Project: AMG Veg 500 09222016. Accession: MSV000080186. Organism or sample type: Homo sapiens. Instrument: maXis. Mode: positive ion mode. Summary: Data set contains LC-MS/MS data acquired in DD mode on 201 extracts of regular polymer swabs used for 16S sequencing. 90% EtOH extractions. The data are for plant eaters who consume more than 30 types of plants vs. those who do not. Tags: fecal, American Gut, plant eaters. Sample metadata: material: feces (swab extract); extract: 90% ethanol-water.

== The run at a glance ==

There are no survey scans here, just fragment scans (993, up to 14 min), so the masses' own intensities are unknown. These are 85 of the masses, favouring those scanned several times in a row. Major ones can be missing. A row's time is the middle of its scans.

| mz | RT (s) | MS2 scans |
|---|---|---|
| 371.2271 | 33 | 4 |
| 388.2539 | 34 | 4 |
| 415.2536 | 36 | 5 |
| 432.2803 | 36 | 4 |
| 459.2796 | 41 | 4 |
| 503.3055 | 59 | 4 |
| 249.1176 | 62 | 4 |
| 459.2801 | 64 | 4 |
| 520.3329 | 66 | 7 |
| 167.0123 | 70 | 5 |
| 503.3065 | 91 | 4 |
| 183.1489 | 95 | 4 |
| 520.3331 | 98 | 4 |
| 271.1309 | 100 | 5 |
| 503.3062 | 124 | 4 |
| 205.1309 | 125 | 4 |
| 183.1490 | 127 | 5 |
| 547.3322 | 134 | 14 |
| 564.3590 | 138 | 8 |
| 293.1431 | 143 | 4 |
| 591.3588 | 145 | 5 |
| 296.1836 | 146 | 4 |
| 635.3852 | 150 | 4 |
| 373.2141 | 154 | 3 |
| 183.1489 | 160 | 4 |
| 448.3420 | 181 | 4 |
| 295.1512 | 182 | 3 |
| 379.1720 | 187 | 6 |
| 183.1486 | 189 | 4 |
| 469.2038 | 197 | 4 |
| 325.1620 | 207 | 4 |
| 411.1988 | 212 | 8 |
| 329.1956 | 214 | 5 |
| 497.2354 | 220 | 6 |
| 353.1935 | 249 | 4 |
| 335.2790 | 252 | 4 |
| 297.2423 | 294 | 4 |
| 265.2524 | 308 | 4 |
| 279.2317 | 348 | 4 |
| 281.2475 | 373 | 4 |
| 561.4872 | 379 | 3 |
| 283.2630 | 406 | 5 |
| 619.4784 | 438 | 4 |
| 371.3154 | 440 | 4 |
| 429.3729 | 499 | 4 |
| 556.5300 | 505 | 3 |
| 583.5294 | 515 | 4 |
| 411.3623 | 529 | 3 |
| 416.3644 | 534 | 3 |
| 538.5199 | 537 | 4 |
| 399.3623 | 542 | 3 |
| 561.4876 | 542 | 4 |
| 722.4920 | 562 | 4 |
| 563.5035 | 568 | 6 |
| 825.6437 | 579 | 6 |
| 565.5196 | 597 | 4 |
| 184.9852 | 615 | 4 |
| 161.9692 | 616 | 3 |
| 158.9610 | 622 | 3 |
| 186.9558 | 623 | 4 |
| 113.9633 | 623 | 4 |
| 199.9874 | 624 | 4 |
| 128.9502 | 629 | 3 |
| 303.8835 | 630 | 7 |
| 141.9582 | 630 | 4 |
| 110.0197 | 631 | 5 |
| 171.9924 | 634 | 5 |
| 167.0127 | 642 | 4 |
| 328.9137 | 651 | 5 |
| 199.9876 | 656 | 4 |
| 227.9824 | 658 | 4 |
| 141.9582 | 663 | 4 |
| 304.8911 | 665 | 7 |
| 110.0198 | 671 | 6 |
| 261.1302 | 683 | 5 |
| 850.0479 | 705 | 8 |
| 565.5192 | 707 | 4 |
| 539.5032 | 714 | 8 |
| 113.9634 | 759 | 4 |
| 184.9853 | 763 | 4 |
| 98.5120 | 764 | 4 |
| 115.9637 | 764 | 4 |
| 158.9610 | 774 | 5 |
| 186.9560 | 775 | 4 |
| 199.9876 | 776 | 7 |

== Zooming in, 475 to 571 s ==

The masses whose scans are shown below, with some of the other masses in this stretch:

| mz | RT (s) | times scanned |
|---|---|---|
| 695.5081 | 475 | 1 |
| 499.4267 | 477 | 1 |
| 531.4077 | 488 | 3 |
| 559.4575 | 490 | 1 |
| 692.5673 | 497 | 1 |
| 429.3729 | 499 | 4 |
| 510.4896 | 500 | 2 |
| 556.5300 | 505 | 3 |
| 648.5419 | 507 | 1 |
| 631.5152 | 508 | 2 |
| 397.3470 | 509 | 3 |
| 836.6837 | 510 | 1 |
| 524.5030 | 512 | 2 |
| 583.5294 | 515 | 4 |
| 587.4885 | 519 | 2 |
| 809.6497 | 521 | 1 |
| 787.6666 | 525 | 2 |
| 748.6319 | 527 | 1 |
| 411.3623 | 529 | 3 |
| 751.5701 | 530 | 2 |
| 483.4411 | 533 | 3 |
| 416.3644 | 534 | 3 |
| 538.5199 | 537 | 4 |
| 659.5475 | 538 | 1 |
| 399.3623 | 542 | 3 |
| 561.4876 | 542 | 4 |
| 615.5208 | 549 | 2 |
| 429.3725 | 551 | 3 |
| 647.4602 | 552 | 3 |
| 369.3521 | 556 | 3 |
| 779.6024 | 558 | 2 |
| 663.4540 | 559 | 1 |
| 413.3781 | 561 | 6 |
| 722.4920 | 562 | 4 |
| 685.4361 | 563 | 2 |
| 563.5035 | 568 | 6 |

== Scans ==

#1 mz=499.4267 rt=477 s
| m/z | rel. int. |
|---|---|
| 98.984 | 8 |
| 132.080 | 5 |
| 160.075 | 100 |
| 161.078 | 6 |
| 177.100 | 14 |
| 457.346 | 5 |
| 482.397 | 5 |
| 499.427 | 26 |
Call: Ranked ion formulas (unconfirmed): C32H55N2O2+ 0.91. The first would be C32H54N2O2 as [M+H]+. Under C32H55N2O2+: assigned product ions: 482.397 C32H52NO2+, 160.075 C10H10NO+, 132.080 C9H10N+. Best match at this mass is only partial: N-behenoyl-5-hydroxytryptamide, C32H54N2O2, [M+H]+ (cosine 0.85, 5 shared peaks).

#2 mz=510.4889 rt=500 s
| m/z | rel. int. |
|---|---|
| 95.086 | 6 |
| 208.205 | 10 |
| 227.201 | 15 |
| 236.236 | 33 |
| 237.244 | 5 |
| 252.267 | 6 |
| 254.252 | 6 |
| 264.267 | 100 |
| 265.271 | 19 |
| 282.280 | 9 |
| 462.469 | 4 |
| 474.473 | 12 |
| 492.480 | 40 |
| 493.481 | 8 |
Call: Fragments are those of a ceramide. Mass fits Cer 32:1;O2, C32H63NO3, as [M+H]+.
Peak assignments:
  m/z 95.086 C7H11+
  m/z 208.205 C14H26N+
  m/z 227.201 C14H27O2+
  m/z 236.236 C16H30N+
  m/z 264.267 C18H34N+

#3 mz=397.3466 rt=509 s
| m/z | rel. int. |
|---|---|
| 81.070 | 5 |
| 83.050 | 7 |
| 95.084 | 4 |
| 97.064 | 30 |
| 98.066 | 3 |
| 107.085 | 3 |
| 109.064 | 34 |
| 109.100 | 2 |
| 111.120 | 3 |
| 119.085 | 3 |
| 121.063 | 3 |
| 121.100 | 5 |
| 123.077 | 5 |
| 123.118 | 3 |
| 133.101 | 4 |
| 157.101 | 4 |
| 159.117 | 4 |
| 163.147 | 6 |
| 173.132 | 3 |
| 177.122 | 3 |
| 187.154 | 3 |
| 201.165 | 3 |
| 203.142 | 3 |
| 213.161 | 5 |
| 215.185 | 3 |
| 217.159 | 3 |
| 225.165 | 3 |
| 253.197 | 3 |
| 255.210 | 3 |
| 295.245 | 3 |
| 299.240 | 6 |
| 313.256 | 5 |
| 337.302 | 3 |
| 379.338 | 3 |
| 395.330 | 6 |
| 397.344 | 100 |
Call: The ion is C28H45O+. Confidence 0.98. Class: Steroids and steroid derivatives.
Possible structures for C28H44O [M+H]+ (probability):
  0.21 C=CC(C)CCCC(C)C1CCC2C3CCC4=CC(=O)CCC4(C)C3CCC12C
  0.10 C=C(C)C(C)CCC(C)C1CCC2C3CCC4=CC(=O)CCC4(C)C3CCC12C
  0.09 CC(C)=C(C)CCC(C)C1CCC2C3CCC4=CC(=O)CCC4(C)C3CCC12C
  0.04 CC(C)C(C)C=CC(C)C1CCC2C3CCC4=CC(=O)CCC4(C)C3CCC12C
  0.56 something else
Peak assignments:
  m/z 81.070 C6H9+
  m/z 83.050 C5H7O+
  m/z 97.064 C6H9O+
  m/z 107.085 C8H11+
  m/z 109.064 C7H9O+
  m/z 119.085 C9H11+
  m/z 121.100 C9H13+
  m/z 133.101 C10H13+
  m/z 157.101 C12H13+
  m/z 159.117 C12H15+
  m/z 173.132 C13H17+
  m/z 217.159 C15H21O+
  m/z 225.165 C17H21+
  m/z 255.210 C19H27+
  m/z 397.344 C28H45O+ precursor

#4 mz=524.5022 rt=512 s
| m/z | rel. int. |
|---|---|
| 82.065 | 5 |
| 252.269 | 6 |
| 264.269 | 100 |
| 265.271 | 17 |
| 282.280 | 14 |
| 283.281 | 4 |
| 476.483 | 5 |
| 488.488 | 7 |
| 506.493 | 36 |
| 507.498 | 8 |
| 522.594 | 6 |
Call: Cer 18:1;O2/15:0, C33H65NO3, [M+H]+; ceramide by its class-specific fragments. Double-bond positions are not determined.
Peak assignments:
  m/z 82.065 C5H8N+
  m/z 252.269 C17H34N+
  m/z 264.269 C18H34N+
  m/z 476.483 C32H62NO+
  m/z 506.493 C33H64NO2+

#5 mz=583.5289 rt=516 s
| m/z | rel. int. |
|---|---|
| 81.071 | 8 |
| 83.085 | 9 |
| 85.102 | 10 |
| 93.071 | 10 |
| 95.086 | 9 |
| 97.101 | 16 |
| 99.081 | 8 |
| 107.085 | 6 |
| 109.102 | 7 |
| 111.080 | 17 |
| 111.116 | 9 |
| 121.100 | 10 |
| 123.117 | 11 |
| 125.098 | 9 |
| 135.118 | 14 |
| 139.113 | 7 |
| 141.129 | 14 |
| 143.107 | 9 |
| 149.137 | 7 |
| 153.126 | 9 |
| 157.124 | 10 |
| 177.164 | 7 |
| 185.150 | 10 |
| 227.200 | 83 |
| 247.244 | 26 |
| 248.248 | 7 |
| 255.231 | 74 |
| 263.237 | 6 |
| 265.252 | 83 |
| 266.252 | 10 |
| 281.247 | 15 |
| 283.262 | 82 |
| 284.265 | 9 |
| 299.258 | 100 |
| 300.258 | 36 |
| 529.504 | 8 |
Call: Likely formula C36H70O5 ([M+H]+, ion C36H71O5+). Confidence 0.94.
Possible structures for C36H70O5 [M+H]+ (probability):
  0.07 12-(12-hydroxyoctadecanoyloxy)octadecanoic acid, CCCCCCC(O)CCCCCCCCCCC(=O)OC(CCCCCC)CCCCCCCCCCC(=O)O
  0.05 12-(7-hydroxyoctadecanoyloxy)octadecanoic acid, CCCCCCCCCCCC(O)CCCCCC(=O)OC(CCCCCC)CCCCCCCCCCC(=O)O
  0.03 18-(18-hydroxyoctadecanoyloxy)octadecanoic acid, O=C(O)CCCCCCCCCCCCCCCCCOC(=O)CCCCCCCCCCCCCCCCCO
  0.85 something else
Peak assignments:
  m/z 83.085 C6H11+
  m/z 85.102 C6H13+
  m/z 95.086 C7H11+
  m/z 97.101 C7H13+
  m/z 99.081 C6H11O+
  m/z 107.085 C8H11+
  m/z 111.080 C7H11O+
  m/z 111.116 C8H15+
  m/z 123.117 C9H15+
  m/z 135.118 C10H15+
  m/z 143.107 C8H15O2+
  m/z 153.126 C10H17O+
  m/z 177.164 C13H21+
  m/z 227.200 C14H27O2+
  m/z 255.231 C16H31O2+
  m/z 263.237 C18H31O+
  m/z 265.252 C18H33O+
  m/z 281.247 C18H33O2+
  m/z 283.262 C18H35O2+
  m/z 299.258 C18H35O3+

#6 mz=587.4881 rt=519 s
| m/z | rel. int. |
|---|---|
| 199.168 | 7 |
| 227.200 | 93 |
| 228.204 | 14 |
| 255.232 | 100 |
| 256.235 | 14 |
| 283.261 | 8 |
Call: Best ion formula, uncertain: C34H67O7+. Confidence 0.90.
Peak assignments:
  m/z 199.168 C12H23O2+
  m/z 227.200 C14H27O2+
  m/z 255.232 C16H31O2+
  m/z 283.261 C18H35O2+

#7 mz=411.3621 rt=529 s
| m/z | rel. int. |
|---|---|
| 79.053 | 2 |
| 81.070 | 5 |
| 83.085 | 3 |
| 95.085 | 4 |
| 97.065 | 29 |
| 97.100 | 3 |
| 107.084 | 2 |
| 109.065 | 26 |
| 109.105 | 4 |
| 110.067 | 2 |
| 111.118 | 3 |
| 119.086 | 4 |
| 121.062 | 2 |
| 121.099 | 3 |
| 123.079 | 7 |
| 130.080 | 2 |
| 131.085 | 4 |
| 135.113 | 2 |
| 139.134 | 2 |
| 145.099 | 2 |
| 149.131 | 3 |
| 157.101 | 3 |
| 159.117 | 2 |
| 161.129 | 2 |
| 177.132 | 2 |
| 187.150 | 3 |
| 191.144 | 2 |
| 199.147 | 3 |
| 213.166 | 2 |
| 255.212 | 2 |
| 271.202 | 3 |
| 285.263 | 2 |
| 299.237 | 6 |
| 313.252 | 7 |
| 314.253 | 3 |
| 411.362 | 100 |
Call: Likely formula C29H46O ([M+H]+, ion C29H47O+). Confidence 0.95. Class: Steroids and steroid derivatives.
Possible structures for C29H46O [M+H]+ (probability):
  0.21 Stigmasta-4,22-dien-3-one, CCC(C=CC(C)C1CCC2C3CCC4=CC(=O)CCC4(C)C3CCC12C)C(C)C
  0.03 C=C(CCC(C)C1CCC2C3CCC4=CC(=O)CCC4(C)C3CCC12C)C(C)CC
  0.76 something else
Peak assignments:
  m/z 79.053 C6H7+
  m/z 81.070 C6H9+
  m/z 83.085 C6H11+
  m/z 95.085 C7H11+
  m/z 97.065 C6H9O+
  m/z 109.065 C7H9O+
  m/z 123.079 C8H11O+
  m/z 131.085 C10H11+
  m/z 157.101 C12H13+
  m/z 159.117 C12H15+
  m/z 199.147 C15H19+
  m/z 299.237 C21H31O+
  m/z 313.252 C22H33O+
  m/z 411.362 C29H47O+ precursor

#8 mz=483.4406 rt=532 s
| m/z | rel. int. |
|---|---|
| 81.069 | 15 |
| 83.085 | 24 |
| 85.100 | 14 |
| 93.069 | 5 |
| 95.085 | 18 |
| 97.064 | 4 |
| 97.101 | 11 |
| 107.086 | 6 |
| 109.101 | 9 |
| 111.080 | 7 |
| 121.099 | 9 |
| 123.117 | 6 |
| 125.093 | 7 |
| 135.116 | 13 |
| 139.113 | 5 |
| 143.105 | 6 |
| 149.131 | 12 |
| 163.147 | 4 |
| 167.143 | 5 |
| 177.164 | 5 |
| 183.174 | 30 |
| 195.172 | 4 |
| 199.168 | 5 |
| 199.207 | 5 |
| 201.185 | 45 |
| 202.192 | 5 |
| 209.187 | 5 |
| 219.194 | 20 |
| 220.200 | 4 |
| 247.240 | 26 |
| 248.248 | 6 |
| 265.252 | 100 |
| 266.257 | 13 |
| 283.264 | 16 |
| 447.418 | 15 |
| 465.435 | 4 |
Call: Likely formula C30H58O4 ([M+H]+, ion C30H59O4+). Confidence 0.99. Class: Fatty Acyls.
Possible structures for C30H58O4 [M+H]+ (probability):
  0.16 10-dodecanoyloxyoctadecanoic acid, CCCCCCCCCCCC(=O)OC(CCCCCCCC)CCCCCCCCC(=O)O
  0.08 12-dodecanoyloxyoctadecanoic acid, CCCCCCCCCCCC(=O)OC(CCCCCC)CCCCCCCCCCC(=O)O
  0.04 11-dodecanoyloxyoctadecanoic acid, CCCCCCCCCCCC(=O)OC(CCCCCCC)CCCCCCCCCC(=O)O
  0.04 FAHFA 30:0, CCCCCCCCCCCC(=O)OC(CCCCCCCCC)CCCCCCCC(=O)O
  0.03 13-dodecanoyloxyoctadecanoic acid, CCCCCCCCCCCC(=O)OC(CCCCC)CCCCCCCCCCCC(=O)O
  0.65 something else
Peak assignments:
  m/z 83.085 C6H11+
  m/z 93.069 C7H9+
  m/z 95.085 C7H11+
  m/z 97.064 C6H9O+
  m/z 97.101 C7H13+
  m/z 107.086 C8H11+
  m/z 109.101 C8H13+
  m/z 111.080 C7H11O+
  m/z 123.117 C9H15+
  m/z 135.116 C10H15+
  m/z 149.131 C11H17+
  m/z 163.147 C12H19+
  m/z 167.143 C11H19O+
  m/z 177.164 C13H21+
  m/z 183.174 C12H23O+
  m/z 201.185 C12H25O2+
  m/z 219.194 C12H27O3+
  m/z 265.252 C18H33O+
  m/z 447.418 C30H55O2+

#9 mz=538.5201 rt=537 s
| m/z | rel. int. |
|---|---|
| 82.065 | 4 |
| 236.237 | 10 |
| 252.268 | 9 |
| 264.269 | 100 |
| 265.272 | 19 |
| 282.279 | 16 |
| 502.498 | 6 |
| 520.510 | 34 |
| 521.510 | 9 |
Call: [M+H]+ of Cer 18:1;O2/16:0, C34H67NO3 (rule-based lipid annotation).
Peak assignments:
  m/z 82.065 C5H8N+
  m/z 236.237 C16H30N+
  m/z 252.268 C17H34N+
  m/z 264.269 C18H34N+
  m/z 282.279 C18H36NO+
  m/z 502.498 C34H64NO+
  m/z 520.510 C34H66NO2+

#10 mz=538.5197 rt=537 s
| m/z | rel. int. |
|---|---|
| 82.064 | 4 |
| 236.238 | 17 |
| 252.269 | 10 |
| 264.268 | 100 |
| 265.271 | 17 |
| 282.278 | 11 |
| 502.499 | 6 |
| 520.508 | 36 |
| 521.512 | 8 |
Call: The fragments point to ceramide: Cer 18:1;O2/16:0, C34H67NO3, [M+H]+.
Peak assignments:
  m/z 82.064 C5H8N+
  m/z 236.238 C16H30N+
  m/z 252.269 C17H34N+
  m/z 264.268 C18H34N+
  m/z 282.278 C18H36NO+
  m/z 502.499 C34H64NO+
  m/z 520.508 C34H66NO2+

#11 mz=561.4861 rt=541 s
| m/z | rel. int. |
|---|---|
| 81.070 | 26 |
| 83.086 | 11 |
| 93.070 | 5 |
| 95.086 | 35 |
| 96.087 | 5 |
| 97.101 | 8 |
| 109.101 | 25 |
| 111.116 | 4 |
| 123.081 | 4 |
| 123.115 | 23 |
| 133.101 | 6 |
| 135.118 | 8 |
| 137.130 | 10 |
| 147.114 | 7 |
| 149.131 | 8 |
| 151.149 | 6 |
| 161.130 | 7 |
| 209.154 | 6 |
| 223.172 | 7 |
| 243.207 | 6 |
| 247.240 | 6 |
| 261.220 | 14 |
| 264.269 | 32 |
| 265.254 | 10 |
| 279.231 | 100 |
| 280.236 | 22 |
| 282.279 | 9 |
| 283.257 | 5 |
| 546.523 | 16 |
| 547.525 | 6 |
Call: Best ion formula, uncertain: C36H65O4+. Confidence 0.78.
Peak assignments:
  m/z 81.070 C6H9+
  m/z 83.086 C6H11+
  m/z 93.070 C7H9+
  m/z 95.086 C7H11+
  m/z 97.101 C7H13+
  m/z 109.101 C8H13+
  m/z 111.116 C8H15+
  m/z 123.081 C8H11O+
  m/z 133.101 C10H13+
  m/z 209.154 C13H21O2+
  m/z 261.220 C18H29O+
  m/z 279.231 C18H31O2+

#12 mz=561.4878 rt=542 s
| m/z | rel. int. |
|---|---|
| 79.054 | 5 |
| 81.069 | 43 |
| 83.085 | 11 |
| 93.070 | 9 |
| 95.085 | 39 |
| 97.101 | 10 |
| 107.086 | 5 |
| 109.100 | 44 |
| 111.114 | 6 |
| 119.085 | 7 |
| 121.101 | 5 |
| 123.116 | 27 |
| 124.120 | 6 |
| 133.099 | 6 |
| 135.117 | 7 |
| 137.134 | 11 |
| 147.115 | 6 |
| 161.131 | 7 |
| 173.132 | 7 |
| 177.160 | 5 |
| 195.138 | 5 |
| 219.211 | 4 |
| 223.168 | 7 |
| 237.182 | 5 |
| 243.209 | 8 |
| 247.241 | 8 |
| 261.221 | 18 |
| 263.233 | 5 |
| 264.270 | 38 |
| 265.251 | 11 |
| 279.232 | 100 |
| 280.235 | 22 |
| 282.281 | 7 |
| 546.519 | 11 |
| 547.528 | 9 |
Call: Best ion formula, uncertain: C36H65O4+. Confidence 0.78.
Peak assignments:
  m/z 79.054 C6H7+
  m/z 81.069 C6H9+
  m/z 83.085 C6H11+
  m/z 93.070 C7H9+
  m/z 95.085 C7H11+
  m/z 97.101 C7H13+
  m/z 107.086 C8H11+
  m/z 109.100 C8H13+
  m/z 119.085 C9H11+
  m/z 121.101 C9H13+
  m/z 123.116 C9H15+
  m/z 135.117 C10H15+
  m/z 161.131 C12H17+
  m/z 173.132 C13H17+
  m/z 195.138 C12H19O2+
  m/z 219.211 C16H27+
  m/z 223.168 C14H23O2+
  m/z 247.241 C18H31+
  m/z 261.221 C18H29O+
  m/z 265.251 C18H33O+
  m/z 279.232 C18H31O2+

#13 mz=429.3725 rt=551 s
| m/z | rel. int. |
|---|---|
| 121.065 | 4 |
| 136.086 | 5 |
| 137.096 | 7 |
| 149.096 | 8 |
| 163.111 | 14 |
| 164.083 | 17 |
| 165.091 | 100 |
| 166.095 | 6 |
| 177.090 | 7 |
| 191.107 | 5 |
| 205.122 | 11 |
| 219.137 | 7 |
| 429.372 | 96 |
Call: The ion is C29H49O2+. Confidence 0.96. Class: Prenol lipids.
Peak assignments:
  m/z 121.065 C8H9O+
  m/z 137.096 C9H13O+
  m/z 149.096 C10H13O+
  m/z 163.111 C11H15O+
  m/z 164.083 C10H12O2+•
  m/z 165.091 C10H13O2+
  m/z 177.090 C11H13O2+
  m/z 191.107 C12H15O2+
  m/z 205.122 C13H17O2+
  m/z 219.137 C14H19O2+
  m/z 429.372 C29H49O2+ precursor

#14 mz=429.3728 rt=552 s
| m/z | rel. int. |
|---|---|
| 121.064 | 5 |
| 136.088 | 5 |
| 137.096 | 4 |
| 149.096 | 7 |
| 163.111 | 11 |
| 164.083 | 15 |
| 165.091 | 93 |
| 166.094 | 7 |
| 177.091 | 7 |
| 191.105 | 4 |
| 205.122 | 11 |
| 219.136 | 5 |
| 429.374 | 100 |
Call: Likely formula C29H48O2 ([M+H]+, ion C29H49O2+). Confidence 0.73. Class: Prenol lipids.
Peak assignments:
  m/z 121.064 C8H9O+
  m/z 137.096 C9H13O+
  m/z 149.096 C10H13O+
  m/z 163.111 C11H15O+
  m/z 164.083 C10H12O2+•
  m/z 165.091 C10H13O2+
  m/z 177.091 C11H13O2+
  m/z 205.122 C13H17O2+
  m/z 429.374 C29H49O2+ precursor

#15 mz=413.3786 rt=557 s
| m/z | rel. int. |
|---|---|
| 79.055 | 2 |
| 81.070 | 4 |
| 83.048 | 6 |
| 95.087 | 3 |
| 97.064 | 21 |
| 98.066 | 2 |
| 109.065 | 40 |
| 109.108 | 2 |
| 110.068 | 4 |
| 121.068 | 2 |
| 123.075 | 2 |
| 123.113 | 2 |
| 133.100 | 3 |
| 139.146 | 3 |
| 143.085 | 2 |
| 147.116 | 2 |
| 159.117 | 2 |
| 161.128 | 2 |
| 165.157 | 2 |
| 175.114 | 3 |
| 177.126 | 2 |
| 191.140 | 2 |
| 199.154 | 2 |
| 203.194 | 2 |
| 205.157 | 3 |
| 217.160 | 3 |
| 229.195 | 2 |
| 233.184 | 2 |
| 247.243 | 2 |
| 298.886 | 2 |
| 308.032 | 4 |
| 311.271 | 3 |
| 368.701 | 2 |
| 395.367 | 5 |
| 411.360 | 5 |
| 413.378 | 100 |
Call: The ion is C29H49O+. Confidence 0.91. Class: Steroids and steroid derivatives.
Possible structures for C29H48O [M+H]+ (probability):
  0.10 CCC1CC2=CC(=O)CCC2(C)C2CCC3(C)C(C(C)CCCC(C)C)CCC3C12
  0.07 CC(C)C(C)CCC(C)C1CCC2C3C(C)CC4=CC(=O)CCC4(C)C3CCC12C
  0.06 CC(C)CCCC(C)C1CCC2C3C(CCC12C)C1(C)CCC(=O)C=C1CC3(C)C
  0.77 something else
Peak assignments:
  m/z 81.070 C6H9+
  m/z 83.048 C5H7O+
  m/z 97.064 C6H9O+
  m/z 109.065 C7H9O+
  m/z 143.085 C11H11+
  m/z 159.117 C12H15+
  m/z 229.195 C17H25+
  m/z 247.243 C18H31+
  m/z 311.271 C23H35+
  m/z 395.367 C29H47+
  m/z 413.378 C29H49O+ precursor

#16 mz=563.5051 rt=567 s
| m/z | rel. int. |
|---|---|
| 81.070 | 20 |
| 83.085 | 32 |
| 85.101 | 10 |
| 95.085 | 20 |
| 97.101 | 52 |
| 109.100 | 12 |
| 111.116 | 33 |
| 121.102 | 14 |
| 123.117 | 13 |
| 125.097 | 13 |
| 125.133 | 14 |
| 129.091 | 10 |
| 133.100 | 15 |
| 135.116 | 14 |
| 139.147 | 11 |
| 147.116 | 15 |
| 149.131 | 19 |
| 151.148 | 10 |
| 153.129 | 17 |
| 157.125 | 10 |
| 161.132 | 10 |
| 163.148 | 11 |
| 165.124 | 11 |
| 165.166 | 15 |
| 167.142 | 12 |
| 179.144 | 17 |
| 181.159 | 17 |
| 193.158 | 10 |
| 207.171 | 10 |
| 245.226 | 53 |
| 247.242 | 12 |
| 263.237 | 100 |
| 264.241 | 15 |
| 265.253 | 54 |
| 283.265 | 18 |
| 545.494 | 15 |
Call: The ion is C36H67O4+. Confidence 1.00. Class: Fatty Acyls.
Peak assignments:
  m/z 81.070 C6H9+
  m/z 83.085 C6H11+
  m/z 85.101 C6H13+
  m/z 95.085 C7H11+
  m/z 97.101 C7H13+
  m/z 111.116 C8H15+
  m/z 121.102 C9H13+
  m/z 123.117 C9H15+
  m/z 125.133 C9H17+
  m/z 129.091 C7H13O2+
  m/z 133.100 C10H13+
  m/z 135.116 C10H15+
  m/z 147.116 C11H15+
  m/z 149.131 C11H17+
  m/z 151.148 C11H19+
  m/z 161.132 C12H17+
  m/z 163.148 C12H19+
  m/z 167.142 C11H19O+
  m/z 179.144 C12H19O+
  m/z 181.159 C12H21O+
  m/z 193.158 C13H21O+
  m/z 245.226 C18H29+
  m/z 247.242 C18H31+
  m/z 263.237 C18H31O+
  m/z 265.253 C18H33O+
  m/z 545.494 C36H65O3+

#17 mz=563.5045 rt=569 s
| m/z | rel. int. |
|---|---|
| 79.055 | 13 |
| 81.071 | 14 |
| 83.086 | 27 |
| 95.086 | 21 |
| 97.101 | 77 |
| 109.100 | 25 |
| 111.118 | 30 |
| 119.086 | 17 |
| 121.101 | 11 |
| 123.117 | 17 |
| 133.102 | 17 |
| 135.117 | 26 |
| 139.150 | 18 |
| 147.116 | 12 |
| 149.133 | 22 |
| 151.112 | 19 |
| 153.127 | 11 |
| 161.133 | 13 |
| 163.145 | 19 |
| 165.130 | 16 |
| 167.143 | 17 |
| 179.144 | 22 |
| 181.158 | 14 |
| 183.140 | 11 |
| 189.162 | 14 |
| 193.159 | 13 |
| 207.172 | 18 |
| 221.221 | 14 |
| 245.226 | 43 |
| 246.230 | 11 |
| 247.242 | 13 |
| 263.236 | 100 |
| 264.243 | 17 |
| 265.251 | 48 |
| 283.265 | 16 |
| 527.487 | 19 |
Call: The ion is C36H67O4+. Confidence 1.00. Class: Fatty Acyls.
Peak assignments:
  m/z 79.055 C6H7+
  m/z 81.071 C6H9+
  m/z 83.086 C6H11+
  m/z 95.086 C7H11+
  m/z 97.101 C7H13+
  m/z 109.100 C8H13+
  m/z 119.086 C9H11+
  m/z 121.101 C9H13+
  m/z 123.117 C9H15+
  m/z 135.117 C10H15+
  m/z 147.116 C11H15+
  m/z 151.112 C10H15O+
  m/z 153.127 C10H17O+
  m/z 161.133 C12H17+
  m/z 167.143 C11H19O+
  m/z 181.158 C12H21O+
  m/z 193.159 C13H21O+
  m/z 245.226 C18H29+
  m/z 247.242 C18H31+
  m/z 263.236 C18H31O+
  m/z 265.251 C18H33O+

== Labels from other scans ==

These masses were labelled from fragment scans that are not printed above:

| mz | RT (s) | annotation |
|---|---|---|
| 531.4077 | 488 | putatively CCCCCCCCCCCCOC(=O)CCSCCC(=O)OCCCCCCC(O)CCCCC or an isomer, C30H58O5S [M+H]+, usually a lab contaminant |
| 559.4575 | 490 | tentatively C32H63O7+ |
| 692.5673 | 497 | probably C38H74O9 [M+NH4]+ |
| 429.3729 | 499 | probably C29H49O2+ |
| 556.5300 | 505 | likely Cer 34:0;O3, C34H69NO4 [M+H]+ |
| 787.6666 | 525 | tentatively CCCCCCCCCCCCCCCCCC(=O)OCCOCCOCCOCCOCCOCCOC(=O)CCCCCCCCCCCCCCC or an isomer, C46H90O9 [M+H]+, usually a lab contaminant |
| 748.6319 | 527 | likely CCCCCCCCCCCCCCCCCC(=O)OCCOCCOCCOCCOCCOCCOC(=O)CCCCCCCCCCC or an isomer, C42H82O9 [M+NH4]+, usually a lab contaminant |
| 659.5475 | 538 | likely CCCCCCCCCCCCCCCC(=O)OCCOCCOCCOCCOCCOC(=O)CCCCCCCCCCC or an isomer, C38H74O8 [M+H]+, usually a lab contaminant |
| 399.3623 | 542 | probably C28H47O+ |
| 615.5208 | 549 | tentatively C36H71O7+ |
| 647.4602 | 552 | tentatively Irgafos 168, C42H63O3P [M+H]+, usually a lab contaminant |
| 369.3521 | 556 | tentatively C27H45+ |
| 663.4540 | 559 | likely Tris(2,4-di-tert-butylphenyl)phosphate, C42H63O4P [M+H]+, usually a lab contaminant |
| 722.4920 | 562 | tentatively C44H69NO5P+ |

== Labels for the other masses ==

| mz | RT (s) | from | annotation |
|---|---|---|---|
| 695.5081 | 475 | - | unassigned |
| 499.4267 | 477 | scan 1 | unassigned |
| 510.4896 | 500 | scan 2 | Cer 32:1;O2, C32H63NO3 [M+H]+ |
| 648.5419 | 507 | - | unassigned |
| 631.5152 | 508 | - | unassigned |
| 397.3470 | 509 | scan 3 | C28H45O+ |
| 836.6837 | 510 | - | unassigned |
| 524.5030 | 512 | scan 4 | Cer 18:1;O2/15:0, C33H65NO3 [M+H]+ |
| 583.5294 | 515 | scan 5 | probably C36H70O5 [M+H]+ |
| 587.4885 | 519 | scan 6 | tentatively C34H67O7+ |
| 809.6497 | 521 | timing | probably [M+Na]+ of the molecule that gives 787.6666 (C46H90O9), usually a lab contaminant |
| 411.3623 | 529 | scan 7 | probably C29H46O [M+H]+ |
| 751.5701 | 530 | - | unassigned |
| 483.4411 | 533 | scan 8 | probably C30H58O4 [M+H]+ |
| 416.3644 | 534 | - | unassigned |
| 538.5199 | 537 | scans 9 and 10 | Cer 18:1;O2/16:0, C34H67NO3 [M+H]+ |
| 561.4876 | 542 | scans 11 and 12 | tentatively C36H65O4+ |
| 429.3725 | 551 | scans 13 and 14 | probably C29H48O2 [M+H]+ |
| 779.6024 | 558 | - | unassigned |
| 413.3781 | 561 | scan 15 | C29H49O+ |
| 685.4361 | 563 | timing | probably [M+Na]+ of the molecule that gives 663.4540 (likely Tris(2,4-di-tert-butylphenyl)phosphate), usually a lab contaminant |
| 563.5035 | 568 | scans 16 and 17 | C36H67O4+ |

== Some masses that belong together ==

- At 525 s, 2 masses probably come from one molecule, tentatively CCCCCCCCCCCCCCCCCC(=O)OCCOCCOCCOCCOCCOCCOC(=O)CCCCCCCCCCCCCCC or an isomer (C46H90O9), usually a lab contaminant: 787.6666 [M+H]+ and 809.6497 [M+Na]+.
- At 559 s, 2 masses probably come from one molecule, likely Tris(2,4-di-tert-butylphenyl)phosphate (C42H63O4P), usually a lab contaminant: 663.4540 [M+H]+ and 685.4361 [M+Na]+.